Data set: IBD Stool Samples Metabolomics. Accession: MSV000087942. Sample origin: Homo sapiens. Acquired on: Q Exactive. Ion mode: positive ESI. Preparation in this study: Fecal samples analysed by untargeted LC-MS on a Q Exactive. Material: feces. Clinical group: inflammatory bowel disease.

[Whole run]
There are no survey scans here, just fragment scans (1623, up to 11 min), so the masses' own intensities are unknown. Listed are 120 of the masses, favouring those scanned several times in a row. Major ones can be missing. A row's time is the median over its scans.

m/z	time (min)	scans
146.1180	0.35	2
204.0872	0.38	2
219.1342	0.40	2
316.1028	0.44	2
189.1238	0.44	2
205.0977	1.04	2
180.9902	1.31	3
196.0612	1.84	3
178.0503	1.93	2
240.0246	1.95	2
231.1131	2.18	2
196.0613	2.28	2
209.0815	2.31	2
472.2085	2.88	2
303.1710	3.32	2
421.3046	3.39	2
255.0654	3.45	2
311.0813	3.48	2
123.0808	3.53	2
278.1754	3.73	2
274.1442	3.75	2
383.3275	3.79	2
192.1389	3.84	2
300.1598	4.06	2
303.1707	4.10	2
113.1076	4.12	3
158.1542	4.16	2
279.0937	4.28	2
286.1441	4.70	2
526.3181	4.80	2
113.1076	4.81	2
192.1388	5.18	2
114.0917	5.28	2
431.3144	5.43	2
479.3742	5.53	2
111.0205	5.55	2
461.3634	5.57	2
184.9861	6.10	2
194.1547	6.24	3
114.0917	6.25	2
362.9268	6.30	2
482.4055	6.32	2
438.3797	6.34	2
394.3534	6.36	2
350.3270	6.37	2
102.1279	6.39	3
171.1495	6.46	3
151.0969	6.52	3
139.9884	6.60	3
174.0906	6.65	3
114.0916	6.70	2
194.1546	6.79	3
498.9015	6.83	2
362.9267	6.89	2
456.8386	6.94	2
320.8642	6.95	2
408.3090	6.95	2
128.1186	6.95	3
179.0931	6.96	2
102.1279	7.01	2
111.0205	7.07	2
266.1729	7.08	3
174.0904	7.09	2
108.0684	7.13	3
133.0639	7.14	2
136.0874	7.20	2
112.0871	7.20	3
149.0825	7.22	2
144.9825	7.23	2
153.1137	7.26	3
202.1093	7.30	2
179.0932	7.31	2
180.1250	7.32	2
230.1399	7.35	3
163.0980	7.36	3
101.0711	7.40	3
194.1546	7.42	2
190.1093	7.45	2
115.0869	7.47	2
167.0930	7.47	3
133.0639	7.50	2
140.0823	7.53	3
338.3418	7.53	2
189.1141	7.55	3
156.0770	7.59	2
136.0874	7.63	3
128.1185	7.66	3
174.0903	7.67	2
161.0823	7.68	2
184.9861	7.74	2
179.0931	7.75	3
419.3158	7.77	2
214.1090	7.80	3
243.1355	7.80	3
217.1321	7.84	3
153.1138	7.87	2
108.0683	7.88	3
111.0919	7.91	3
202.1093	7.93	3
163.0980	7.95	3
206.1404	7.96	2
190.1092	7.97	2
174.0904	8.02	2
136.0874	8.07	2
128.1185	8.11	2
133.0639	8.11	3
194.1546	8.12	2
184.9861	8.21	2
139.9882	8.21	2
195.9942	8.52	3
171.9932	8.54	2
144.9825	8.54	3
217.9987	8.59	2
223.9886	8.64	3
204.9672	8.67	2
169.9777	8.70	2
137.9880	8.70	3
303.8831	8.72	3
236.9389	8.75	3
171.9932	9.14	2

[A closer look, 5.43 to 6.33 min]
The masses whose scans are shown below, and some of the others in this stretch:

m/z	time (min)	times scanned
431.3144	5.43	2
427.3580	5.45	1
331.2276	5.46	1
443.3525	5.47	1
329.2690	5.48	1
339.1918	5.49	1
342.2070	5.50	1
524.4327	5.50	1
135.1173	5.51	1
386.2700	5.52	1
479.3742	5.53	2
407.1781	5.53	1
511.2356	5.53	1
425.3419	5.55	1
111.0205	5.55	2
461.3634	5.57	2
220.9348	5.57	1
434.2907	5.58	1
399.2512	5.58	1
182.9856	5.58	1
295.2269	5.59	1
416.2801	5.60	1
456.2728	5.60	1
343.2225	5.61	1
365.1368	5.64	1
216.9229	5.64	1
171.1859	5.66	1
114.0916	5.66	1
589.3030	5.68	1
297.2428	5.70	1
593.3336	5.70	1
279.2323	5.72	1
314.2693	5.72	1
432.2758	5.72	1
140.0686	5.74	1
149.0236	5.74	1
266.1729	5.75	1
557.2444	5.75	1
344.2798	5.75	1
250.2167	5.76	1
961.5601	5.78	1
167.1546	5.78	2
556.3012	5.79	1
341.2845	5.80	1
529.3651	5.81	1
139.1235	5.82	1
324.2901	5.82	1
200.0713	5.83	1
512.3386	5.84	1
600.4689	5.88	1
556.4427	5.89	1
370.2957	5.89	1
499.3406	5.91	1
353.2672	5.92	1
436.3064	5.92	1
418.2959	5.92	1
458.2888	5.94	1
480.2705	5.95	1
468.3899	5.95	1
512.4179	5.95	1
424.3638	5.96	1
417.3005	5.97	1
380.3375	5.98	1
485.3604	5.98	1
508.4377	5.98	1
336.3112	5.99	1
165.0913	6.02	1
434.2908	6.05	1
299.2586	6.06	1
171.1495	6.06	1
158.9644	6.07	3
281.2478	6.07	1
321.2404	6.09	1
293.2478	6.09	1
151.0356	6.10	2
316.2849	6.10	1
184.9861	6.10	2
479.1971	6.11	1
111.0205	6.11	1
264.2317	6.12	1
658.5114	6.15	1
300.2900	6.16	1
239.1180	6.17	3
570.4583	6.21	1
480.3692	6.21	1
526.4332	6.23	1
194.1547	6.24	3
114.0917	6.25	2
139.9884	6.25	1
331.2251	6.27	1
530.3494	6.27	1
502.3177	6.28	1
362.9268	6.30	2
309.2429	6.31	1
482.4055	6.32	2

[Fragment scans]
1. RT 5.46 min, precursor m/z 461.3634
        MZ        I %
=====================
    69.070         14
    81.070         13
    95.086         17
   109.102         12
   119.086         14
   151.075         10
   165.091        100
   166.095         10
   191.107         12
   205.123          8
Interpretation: The ion is C29H49O4+. Estimated probability 0.99. Class: Prenol lipids.
Fragment ions:
69.070: C5H9+
81.070: C6H9+
95.086: C7H11+
109.102: C8H13+
119.086: C9H11+
151.075: C9H11O2+
165.091: C10H13O2+
191.107: C12H15O2+
205.123: C13H17O2+

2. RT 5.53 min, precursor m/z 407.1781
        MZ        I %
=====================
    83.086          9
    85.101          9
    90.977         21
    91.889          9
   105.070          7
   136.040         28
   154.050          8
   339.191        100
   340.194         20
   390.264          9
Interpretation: Small ions: 154.050 C7H8NO3+, 105.070 C8H9+, 85.101 C6H13+, 83.086 C6H11+.

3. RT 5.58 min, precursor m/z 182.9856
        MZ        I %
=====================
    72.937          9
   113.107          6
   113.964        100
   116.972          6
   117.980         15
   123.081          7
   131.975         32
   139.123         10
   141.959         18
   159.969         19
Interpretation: Likely inorganic or metal-containing ion. Estimated probability 0.80.

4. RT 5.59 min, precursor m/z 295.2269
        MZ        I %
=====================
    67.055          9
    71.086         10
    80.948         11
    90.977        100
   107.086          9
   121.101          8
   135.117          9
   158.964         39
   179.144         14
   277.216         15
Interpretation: C18H31O3+; most likely C18H30O3 as [M+H]+. No structure assigned. Much of the strong signal is not assigned to this ion.

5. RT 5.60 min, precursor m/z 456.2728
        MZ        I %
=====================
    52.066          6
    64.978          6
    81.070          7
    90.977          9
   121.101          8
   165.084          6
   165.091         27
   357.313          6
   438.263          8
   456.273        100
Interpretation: Precursor loses H2O to 438.263. Small ions: 121.101 C9H13+, 81.070 C6H9+.

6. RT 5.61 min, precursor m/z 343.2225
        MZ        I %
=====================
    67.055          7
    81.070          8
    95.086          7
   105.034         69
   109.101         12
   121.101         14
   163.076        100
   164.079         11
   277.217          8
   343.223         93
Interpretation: Small ions: 121.101 C9H13+, 109.101 C8H13+, 95.086 C7H11+, 81.070 C6H9+, 67.055 C5H7+. Candidate ion formulas, none certain: C17H31N2O5+ 0.21.

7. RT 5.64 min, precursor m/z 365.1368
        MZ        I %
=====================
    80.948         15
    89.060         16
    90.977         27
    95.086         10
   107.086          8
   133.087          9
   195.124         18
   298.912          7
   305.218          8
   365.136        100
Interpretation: Ion formula probably C20H22NaO5+. Another ion of the same compound would help confirm this.

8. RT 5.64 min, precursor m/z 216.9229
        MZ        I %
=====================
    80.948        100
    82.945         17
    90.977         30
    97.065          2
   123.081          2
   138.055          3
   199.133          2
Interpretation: Likely salt cluster ion: C2O2ClF3Na3+. Estimated probability 0.97.

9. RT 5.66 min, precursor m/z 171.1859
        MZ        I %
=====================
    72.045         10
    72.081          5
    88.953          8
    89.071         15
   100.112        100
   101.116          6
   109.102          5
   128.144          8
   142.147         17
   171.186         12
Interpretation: C10H23N2+; most likely C10H22N2 as [M+H]+. No structure assigned. Estimated probability 0.88.
Fragment ions:
72.081: C4H10N+
100.112: C6H14N+
128.144: C8H18N+
171.186: C10H23N2+ (precursor)

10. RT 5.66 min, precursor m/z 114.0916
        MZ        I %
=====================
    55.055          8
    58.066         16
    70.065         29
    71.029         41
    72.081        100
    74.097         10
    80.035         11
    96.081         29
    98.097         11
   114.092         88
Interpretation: C6H12NO+; most likely C6H11NO as [M+H]+. No structure assigned. Estimated probability 0.87.
Fragment ions:
55.055: C4H7+
58.066: C3H8N+
70.065: C4H8N+
72.081: C4H10N+
96.081: C6H10N+
114.092: C6H12NO+ (precursor)
Structure candidates for C6H11NO [M+H]+, most likely first:
3-iminohexan-2-one, CCCC(=N)C(C)=O: 0.08
2-Acetylpyrrolidine, CC(=O)C1CCCN1: 0.05
5-iminohexan-2-one, CC(=N)CCC(C)=O: 0.03
none of these: 0.84

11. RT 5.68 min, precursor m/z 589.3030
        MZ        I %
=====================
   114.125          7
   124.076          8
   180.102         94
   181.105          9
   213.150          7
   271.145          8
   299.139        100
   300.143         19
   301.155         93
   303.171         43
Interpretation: [M+H]+ of C33H40N4O6; a weak lead is C=CC1=C(C)C(Cc2[nH]c(Cc3[nH]c(C=C4NC(=O)C(C)=C4CC)c(C)c3CCC(=O)O)c(CCC(=O)O)c2C)NC1=O or something close to it. Estimated probability 0.51. Class: Tetrapyrroles and derivatives.
Fragment ions:
124.076: C7H10NO+
180.102: C10H14NO2+
271.145: C16H19N2O2+
299.139: C17H19N2O3+
301.155: C17H21N2O3+
303.171: C17H23N2O3+

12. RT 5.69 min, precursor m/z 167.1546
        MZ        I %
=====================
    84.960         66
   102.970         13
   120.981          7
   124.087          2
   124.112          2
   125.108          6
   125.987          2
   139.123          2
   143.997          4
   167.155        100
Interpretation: Ion formula probably C10H19N2+. The call may need more than this one scan.

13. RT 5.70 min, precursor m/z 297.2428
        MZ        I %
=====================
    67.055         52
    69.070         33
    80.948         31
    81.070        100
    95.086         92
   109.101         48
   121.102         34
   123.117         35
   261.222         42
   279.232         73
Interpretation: The ion is C18H33O3+. This scan alone may not settle the call. Estimated probability 0.98.
Fragment ions:
67.055: C5H7+
69.070: C5H9+
81.070: C6H9+
95.086: C7H11+
109.101: C8H13+
121.102: C9H13+
123.117: C9H15+
261.222: C18H29O+
279.232: C18H31O2+

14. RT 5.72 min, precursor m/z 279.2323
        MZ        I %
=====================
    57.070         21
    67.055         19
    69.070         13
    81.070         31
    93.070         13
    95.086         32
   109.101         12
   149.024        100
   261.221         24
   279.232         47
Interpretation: The ion is C18H31O2+. Estimated probability 0.99.
Fragment ions:
57.070: C4H9+
67.055: C5H7+
69.070: C5H9+
81.070: C6H9+
93.070: C7H9+
95.086: C7H11+
109.101: C8H13+
261.221: C18H29O+
279.232: C18H31O2+ (precursor)

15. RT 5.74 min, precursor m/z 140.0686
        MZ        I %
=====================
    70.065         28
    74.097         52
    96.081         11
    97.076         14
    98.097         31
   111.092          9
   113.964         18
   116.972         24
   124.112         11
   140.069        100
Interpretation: Small ions: 70.065 C4H8N+. Often a marker: 70.065 (proline immonium); isomers are possible.

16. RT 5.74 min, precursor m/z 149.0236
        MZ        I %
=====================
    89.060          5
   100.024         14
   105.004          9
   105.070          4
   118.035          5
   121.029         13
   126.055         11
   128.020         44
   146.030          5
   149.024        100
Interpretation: The ion is C8H5O3+. This scan alone may not settle the call.

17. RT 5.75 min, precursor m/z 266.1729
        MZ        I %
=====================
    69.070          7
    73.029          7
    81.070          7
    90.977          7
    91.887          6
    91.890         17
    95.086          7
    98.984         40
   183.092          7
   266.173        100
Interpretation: C13H25NNaO3+; most likely C13H25NO3 as [M+Na]+. No structure assigned. Estimated probability 0.90. Class: Fatty Acyls. Another ion of the same compound would help confirm this.
Fragment ions:
69.070: C5H9+
73.029: C3H5O2+
81.070: C6H9+
95.086: C7H11+
266.173: C13H25NNaO3+ (precursor)

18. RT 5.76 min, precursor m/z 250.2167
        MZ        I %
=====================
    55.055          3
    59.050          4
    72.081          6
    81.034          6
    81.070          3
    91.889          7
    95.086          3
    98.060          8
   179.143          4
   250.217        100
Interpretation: Ion formula probably C16H28NO+. Estimated probability 0.87.
Fragment ions:
55.055: C4H7+
59.050: C3H7O+
72.081: C4H10N+
81.034: C5H5O+
81.070: C6H9+
95.086: C7H11+
98.060: C5H8NO+
179.143: C12H19O+
250.217: C16H28NO+ (precursor)

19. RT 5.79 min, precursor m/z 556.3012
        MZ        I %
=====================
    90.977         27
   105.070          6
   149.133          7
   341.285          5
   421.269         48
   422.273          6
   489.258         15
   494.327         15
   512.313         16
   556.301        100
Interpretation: Precursor loses CO2 to 512.313. Small ions: 149.133 C11H17+, 105.070 C8H9+.

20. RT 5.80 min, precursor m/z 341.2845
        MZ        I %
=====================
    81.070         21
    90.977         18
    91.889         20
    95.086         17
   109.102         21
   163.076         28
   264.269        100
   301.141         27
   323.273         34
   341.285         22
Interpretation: Ion formula probably C24H37O+. This scan alone may not settle the call.

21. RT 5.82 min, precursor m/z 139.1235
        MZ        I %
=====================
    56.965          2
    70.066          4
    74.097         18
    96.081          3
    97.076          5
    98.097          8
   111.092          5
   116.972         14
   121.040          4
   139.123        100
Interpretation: Ion formula probably C8H15N2+. This scan alone may not settle the call. Estimated probability 0.72.
Fragment ions:
70.066: C4H8N+
74.097: C4H12N+
96.081: C6H10N+
97.076: C5H9N2+
98.097: C6H12N+
111.092: C6H11N2+
139.123: C8H15N2+ (precursor)

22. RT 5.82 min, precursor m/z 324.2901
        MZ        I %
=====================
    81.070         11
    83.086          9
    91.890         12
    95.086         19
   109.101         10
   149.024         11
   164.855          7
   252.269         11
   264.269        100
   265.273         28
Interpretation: Tentatively the lipid Cer 20:1;O2 (C20H39NO3, [M+H-H2O]+). Estimated probability 0.63.
Fragment ions:
81.070: C6H9+
83.086: C6H11+
95.086: C7H11+
109.101: C8H13+
252.269: C17H34N+
264.269: C18H34N+

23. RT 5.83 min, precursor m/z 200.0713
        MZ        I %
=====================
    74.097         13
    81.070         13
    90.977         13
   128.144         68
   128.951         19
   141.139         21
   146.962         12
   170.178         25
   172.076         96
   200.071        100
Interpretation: Ion formula probably C12H10NO2+. The call may need more than this one scan.

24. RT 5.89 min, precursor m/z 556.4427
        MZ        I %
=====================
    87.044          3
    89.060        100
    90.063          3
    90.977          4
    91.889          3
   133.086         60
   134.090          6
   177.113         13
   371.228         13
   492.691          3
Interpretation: Likely Octaethylene glycol monododecyl ether, CCCCCCCCCCCCOCCOCCOCCOCCOCCOCCOCCOCCO or a close isomer (C28H58O9, [M+NH4]+). Estimated probability 0.73. Class: Organooxygen compounds.
Fragment ions:
89.060: C4H9O2+
133.086: C6H13O3+
177.113: C8H17O4+
371.228: C16H35O9+

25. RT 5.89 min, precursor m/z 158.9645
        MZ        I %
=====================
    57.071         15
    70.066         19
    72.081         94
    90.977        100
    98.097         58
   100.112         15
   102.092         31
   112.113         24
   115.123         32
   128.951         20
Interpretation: Unassigned.

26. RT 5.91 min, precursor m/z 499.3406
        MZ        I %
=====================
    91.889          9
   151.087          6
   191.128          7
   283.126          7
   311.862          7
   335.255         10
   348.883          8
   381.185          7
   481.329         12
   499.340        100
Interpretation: Ion formula probably C29H48NaO5+. This scan alone may not settle the call.

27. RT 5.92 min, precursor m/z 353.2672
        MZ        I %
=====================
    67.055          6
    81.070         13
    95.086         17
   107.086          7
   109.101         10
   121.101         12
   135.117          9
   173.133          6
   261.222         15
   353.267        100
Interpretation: C19H38NaO4+; most likely C19H38O4 as [M+Na]+. No structure assigned. Another ion of the same compound would help confirm this. Estimated probability 0.82.
Fragment ions:
67.055: C5H7+
81.070: C6H9+
95.086: C7H11+
107.086: C8H11+
109.101: C8H13+
121.101: C9H13+
135.117: C10H15+
173.133: C13H17+
261.222: C18H29O+
353.267: C19H38NaO4+ (precursor)

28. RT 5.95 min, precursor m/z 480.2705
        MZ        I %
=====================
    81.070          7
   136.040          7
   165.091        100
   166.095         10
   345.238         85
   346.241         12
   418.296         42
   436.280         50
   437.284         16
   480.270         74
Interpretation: Precursor loses CO2 to 436.280. Small ions: 81.070 C6H9+. Candidate ion formulas, none certain: C24H38N3O7+ 0.45.

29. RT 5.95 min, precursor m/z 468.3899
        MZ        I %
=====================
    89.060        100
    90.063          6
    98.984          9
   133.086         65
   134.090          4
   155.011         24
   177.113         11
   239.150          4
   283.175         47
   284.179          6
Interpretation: C24H54NO7+; most likely C24H50O7 as [M+NH4]+. No structure assigned. Estimated probability 0.83. Class: Organooxygen compounds.
Fragment ions:
283.175: C12H27O7+
Structure candidates for C24H50O7 [M+NH4]+, most likely first:
Hexaethylene glycol monododecyl ether, CCCCCCCCCCCCOCCOCCOCCOCCOCCOCCO: 0.16
CCCCCCCC(CCCC)OCCOCCOCCOCCOCCOCCO: 0.06
CCCCCCCCCCC(C)OCCOCCOCCOCCOCCOCCO (in silico): 0.05
none of these: 0.73

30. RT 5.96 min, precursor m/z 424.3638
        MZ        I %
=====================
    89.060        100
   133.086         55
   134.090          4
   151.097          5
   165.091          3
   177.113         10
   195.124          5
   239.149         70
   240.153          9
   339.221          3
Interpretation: Likely Laureth-5, CCCCCCCCCCCCOCCOCCOCCOCCOCCO or a close isomer (C22H46O6, [M+NH4]+). Estimated probability 0.78. Class: Organooxygen compounds.
Fragment ions:
151.097: C6H15O4+
195.124: C8H19O5+
239.149: C10H23O6+
Structure candidates for C22H46O6 [M+NH4]+, most likely first:
Laureth-5, CCCCCCCCCCCCOCCOCCOCCOCCOCCO: 0.49
CCCCCCCCCCC(C)OCCOCCOCCOCCOCCO: 0.17
CCCCCCCCCC(CC)OCCOCCOCCOCCOCCO: 0.09
CCCCCCCC(CCCC)OCCOCCOCCOCCOCCO: 0.04
none of these: 0.21

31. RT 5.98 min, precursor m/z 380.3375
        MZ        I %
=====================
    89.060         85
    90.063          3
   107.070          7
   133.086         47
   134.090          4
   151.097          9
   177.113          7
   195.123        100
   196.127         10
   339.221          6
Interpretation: [M+NH4]+ of C20H42O5; a weak lead is 3,6,9,12-Tetraoxatetracosan-1-ol, CCCCCCCCCCCCOCCOCCOCCOCCO or something close to it. Estimated probability 0.69. Class: Organooxygen compounds.
Fragment ions:
107.070: C4H11O3+
151.097: C6H15O4+
195.123: C8H19O5+

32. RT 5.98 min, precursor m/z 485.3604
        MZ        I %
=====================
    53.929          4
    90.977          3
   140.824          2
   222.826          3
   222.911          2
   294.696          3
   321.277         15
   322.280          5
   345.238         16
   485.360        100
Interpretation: Ion formula probably C29H50NaO4+. Another ion of the same compound would help confirm this.

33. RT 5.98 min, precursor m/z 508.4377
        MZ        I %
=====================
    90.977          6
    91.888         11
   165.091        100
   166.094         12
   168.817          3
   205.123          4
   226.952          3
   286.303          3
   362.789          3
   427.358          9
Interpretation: The ion is C31H58NO4+. This scan alone may not settle the call. Estimated probability 0.92.
Fragment ions:
165.091: C10H13O2+
205.123: C13H17O2+
427.358: C29H47O2+

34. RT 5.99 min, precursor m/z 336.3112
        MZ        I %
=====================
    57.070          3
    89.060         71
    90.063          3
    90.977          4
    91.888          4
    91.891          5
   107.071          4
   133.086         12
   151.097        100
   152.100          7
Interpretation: Likely Triethylene Glycol Monododecyl Ether, CCCCCCCCCCCCOCCOCCOCCO or a close isomer (C18H38O4, [M+NH4]+). Estimated probability 0.78. Class: Organooxygen compounds.
Fragment ions:
151.097: C6H15O4+

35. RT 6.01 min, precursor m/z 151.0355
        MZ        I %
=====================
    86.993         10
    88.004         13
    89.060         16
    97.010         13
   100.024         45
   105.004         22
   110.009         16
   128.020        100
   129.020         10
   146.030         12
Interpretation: Likely magnesium adduct ion: MgC5H7N2O2+. Estimated probability 0.79.

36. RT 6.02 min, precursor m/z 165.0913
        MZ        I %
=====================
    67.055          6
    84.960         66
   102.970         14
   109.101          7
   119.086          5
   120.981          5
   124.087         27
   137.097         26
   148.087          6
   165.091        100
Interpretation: C10H13O2+; most likely C10H12O2 as [M+H]+. No structure assigned.

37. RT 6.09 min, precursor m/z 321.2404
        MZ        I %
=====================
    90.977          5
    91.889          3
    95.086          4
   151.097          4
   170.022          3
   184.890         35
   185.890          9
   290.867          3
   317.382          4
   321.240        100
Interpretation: The ion is C18H34NaO3+. Another ion of the same compound would help confirm this.

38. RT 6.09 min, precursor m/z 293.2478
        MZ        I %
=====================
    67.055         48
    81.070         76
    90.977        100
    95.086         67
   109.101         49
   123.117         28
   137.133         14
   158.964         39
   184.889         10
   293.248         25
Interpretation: The ion is C19H33O2+. Estimated probability 1.00.
Fragment ions:
67.055: C5H7+
81.070: C6H9+
95.086: C7H11+
109.101: C8H13+
123.117: C9H15+
137.133: C10H17+
293.248: C19H33O2+ (precursor)

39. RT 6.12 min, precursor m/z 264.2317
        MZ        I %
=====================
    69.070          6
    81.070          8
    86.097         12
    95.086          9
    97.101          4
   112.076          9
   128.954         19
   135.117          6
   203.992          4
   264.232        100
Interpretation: Ion formula probably C17H30NO+. This scan alone may not settle the call. Estimated probability 0.89.
Fragment ions:
69.070: C5H9+
81.070: C6H9+
86.097: C5H12N+
95.086: C7H11+
97.101: C7H13+
112.076: C6H10NO+
135.117: C10H15+
264.232: C17H30NO+ (precursor)

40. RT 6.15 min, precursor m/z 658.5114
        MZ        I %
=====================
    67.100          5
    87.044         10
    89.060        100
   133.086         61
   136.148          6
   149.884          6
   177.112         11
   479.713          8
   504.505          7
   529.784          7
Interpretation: C33H72NO11+; most likely C33H68O11 as [M+NH4]+. No structure assigned. Estimated probability 0.77. Class: Organooxygen compounds.
Fragment ions:
87.044: C4H7O2+
89.060: C4H9O2+
133.086: C6H13O3+
177.112: C8H17O4+
Structure candidates for C33H68O11 [M+NH4]+, most likely first:
C13-Alcohol-10-ethoxylate, CCCCCCCCCCCCCOCCOCCOCCOCCOCCOCCOCCOCCOCCOCCO: 0.23
CCCCCCCCCCCC(C)OCCOCCOCCOCCOCCOCCOCCOCCOCCOCCO: 0.20
CC(C)CCCCCCCCCCOCCOCCOCCOCCOCCOCCOCCOCCOCCOCCO: 0.05
none of these: 0.52

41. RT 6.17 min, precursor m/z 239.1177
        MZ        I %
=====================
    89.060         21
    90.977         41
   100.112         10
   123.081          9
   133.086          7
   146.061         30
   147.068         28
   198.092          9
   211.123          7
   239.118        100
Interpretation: Ion formula probably C15H15N2O+. The call may need more than this one scan.

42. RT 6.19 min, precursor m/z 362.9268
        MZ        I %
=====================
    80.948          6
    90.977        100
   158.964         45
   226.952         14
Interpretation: Likely salt cluster ion. Estimated probability 0.80.

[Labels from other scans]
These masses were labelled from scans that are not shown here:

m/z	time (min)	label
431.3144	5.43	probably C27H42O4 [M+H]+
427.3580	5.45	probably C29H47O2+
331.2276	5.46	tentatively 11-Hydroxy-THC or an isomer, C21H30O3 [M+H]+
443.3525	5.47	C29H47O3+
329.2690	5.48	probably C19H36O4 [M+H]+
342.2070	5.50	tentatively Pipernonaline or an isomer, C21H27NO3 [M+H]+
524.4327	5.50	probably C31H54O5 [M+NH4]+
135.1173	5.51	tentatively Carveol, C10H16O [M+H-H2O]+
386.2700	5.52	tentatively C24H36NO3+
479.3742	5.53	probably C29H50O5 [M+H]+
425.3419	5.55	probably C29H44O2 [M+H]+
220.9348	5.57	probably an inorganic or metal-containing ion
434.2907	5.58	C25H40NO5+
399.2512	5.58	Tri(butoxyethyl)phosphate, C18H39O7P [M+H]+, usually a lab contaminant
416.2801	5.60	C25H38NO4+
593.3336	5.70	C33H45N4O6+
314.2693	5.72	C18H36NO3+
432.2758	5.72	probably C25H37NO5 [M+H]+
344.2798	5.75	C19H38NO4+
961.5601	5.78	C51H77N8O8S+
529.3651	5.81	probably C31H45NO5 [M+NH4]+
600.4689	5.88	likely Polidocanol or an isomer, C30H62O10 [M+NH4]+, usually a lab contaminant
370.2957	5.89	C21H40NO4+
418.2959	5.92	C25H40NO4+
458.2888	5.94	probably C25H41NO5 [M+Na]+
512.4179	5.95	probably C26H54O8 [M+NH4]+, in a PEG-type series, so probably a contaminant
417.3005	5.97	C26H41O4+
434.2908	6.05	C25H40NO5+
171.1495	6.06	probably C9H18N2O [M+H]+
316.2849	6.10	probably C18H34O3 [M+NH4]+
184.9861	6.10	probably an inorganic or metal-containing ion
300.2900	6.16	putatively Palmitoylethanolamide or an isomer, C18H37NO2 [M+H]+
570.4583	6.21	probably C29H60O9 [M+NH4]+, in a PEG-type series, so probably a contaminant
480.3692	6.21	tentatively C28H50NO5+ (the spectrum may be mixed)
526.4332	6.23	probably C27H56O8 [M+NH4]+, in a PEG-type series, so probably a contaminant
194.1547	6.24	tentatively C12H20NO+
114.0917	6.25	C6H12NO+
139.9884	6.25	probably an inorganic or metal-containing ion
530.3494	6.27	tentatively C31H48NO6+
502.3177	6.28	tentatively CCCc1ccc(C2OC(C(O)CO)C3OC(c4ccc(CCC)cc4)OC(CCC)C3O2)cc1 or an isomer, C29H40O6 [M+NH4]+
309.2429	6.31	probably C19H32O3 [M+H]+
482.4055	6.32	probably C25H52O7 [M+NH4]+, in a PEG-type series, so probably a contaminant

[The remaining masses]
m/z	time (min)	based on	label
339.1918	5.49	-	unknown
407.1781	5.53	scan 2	unknown
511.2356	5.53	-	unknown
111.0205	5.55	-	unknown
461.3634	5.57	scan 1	C29H49O4+
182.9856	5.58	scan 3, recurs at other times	probably an inorganic or metal-containing ion (perhaps background, or a peak's tail)
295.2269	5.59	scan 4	probably C18H30O3 [M+H]+ (the spectrum may be mixed)
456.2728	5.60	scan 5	unknown
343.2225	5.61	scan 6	unknown
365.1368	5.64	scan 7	tentatively C20H22NaO5+
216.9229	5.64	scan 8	probably a salt cluster ion
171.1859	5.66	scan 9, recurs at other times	probably C10H22N2 [M+H]+ (perhaps background, or a peak's tail)
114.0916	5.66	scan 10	probably C6H11NO [M+H]+
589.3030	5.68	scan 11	tentatively C=CC1=C(C)C(Cc2[nH]c(Cc3[nH]c(C=C4NC(=O)C(C)=C4CC)c(C)c3CCC(=O)O)c(CCC(=O)O)c2C)NC1=O or an isomer, C33H40N4O6 [M+H]+
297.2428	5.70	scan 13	probably C18H33O3+
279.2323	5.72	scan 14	C18H31O2+
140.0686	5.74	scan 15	unknown
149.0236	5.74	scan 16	probably C8H5O3+
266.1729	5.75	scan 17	probably C13H25NO3 [M+Na]+
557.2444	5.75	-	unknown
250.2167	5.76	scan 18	tentatively C16H28NO+
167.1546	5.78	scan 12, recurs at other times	tentatively C10H19N2+ (perhaps background, or a peak's tail)
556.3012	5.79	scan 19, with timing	probably [M+2Na-H]+ of the molecule that gives 529.3651 (C31H45NO5)
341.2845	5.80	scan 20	tentatively C24H37O+
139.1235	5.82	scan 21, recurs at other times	tentatively C8H15N2+ (perhaps background, or a peak's tail)
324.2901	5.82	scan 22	tentatively Cer 20:1;O2, C20H39NO3 [M+H-H2O]+
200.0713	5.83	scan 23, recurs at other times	tentatively C12H10NO2+ (perhaps background, or a peak's tail)
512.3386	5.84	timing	probably [M+H]+ of the molecule that gives 529.3651 (C31H45NO5)
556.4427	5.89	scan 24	likely Octaethylene glycol monododecyl ether or an isomer, C28H58O9 [M+NH4]+, usually a lab contaminant
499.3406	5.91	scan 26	tentatively C29H48NaO5+
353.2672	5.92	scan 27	probably C19H38O4 [M+Na]+
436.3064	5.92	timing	probably [M+H]+ of the molecule that gives 458.2888 (C25H41NO5)
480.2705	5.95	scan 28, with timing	probably [M+2Na-H]+ of the molecule that gives 458.2888 (C25H41NO5)
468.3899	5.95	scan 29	probably C24H50O7 [M+NH4]+, in a PEG-type series, so probably a contaminant
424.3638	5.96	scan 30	likely Laureth-5 or an isomer, C22H46O6 [M+NH4]+, usually a lab contaminant
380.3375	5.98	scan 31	tentatively 3,6,9,12-Tetraoxatetracosan-1-ol or an isomer, C20H42O5 [M+NH4]+, usually a lab contaminant
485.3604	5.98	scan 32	tentatively C29H50NaO4+
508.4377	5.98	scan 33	probably C31H58NO4+
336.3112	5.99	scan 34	likely Triethylene Glycol Monododecyl Ether or an isomer, C18H38O4 [M+NH4]+, usually a lab contaminant
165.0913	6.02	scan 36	probably C10H12O2 [M+H]+
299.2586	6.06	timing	probably [M+H]+ of the molecule that gives 316.2849 (C18H34O3)
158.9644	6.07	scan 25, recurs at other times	unknown (perhaps background, or a peak's tail)
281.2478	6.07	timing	probably [M+H-H2O]+ of the molecule that gives 316.2849 (C18H34O3)
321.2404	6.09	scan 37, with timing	probably [M+Na]+ of the molecule that gives 316.2849 (C18H34O3)
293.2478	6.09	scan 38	C19H33O2+
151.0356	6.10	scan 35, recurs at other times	probably a magnesium adduct ion (perhaps background, or a peak's tail)
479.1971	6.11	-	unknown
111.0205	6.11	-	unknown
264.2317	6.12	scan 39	tentatively C17H30NO+
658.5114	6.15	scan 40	probably C33H68O11 [M+NH4]+
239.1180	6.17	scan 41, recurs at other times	tentatively C15H15N2O+ (perhaps background, or a peak's tail)
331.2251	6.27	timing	probably [M+Na]+ of the molecule that gives 309.2429 (C19H32O3)
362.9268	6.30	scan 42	probably a salt cluster ion

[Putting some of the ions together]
- At 5.81 min, 3 masses probably come from one molecule, C31H45NO5: 529.3651 [M+NH4]+, 512.3386 [M+H]+ and 556.3012 [M+2Na-H]+.
- At 5.94 min, 3 masses probably come from one molecule, C25H41NO5: 458.2888 [M+Na]+, 436.3064 [M+H]+ and 480.2705 [M+2Na-H]+.
- At 6.10 min, 4 masses probably come from one molecule, C18H34O3: 316.2849 [M+NH4]+, 299.2586 [M+H]+, 321.2404 [M+Na]+ and 281.2478 [M+H-H2O]+.
- At 6.31 min, 2 masses probably come from one molecule, C19H32O3: 309.2429 [M+H]+ and 331.2251 [M+Na]+.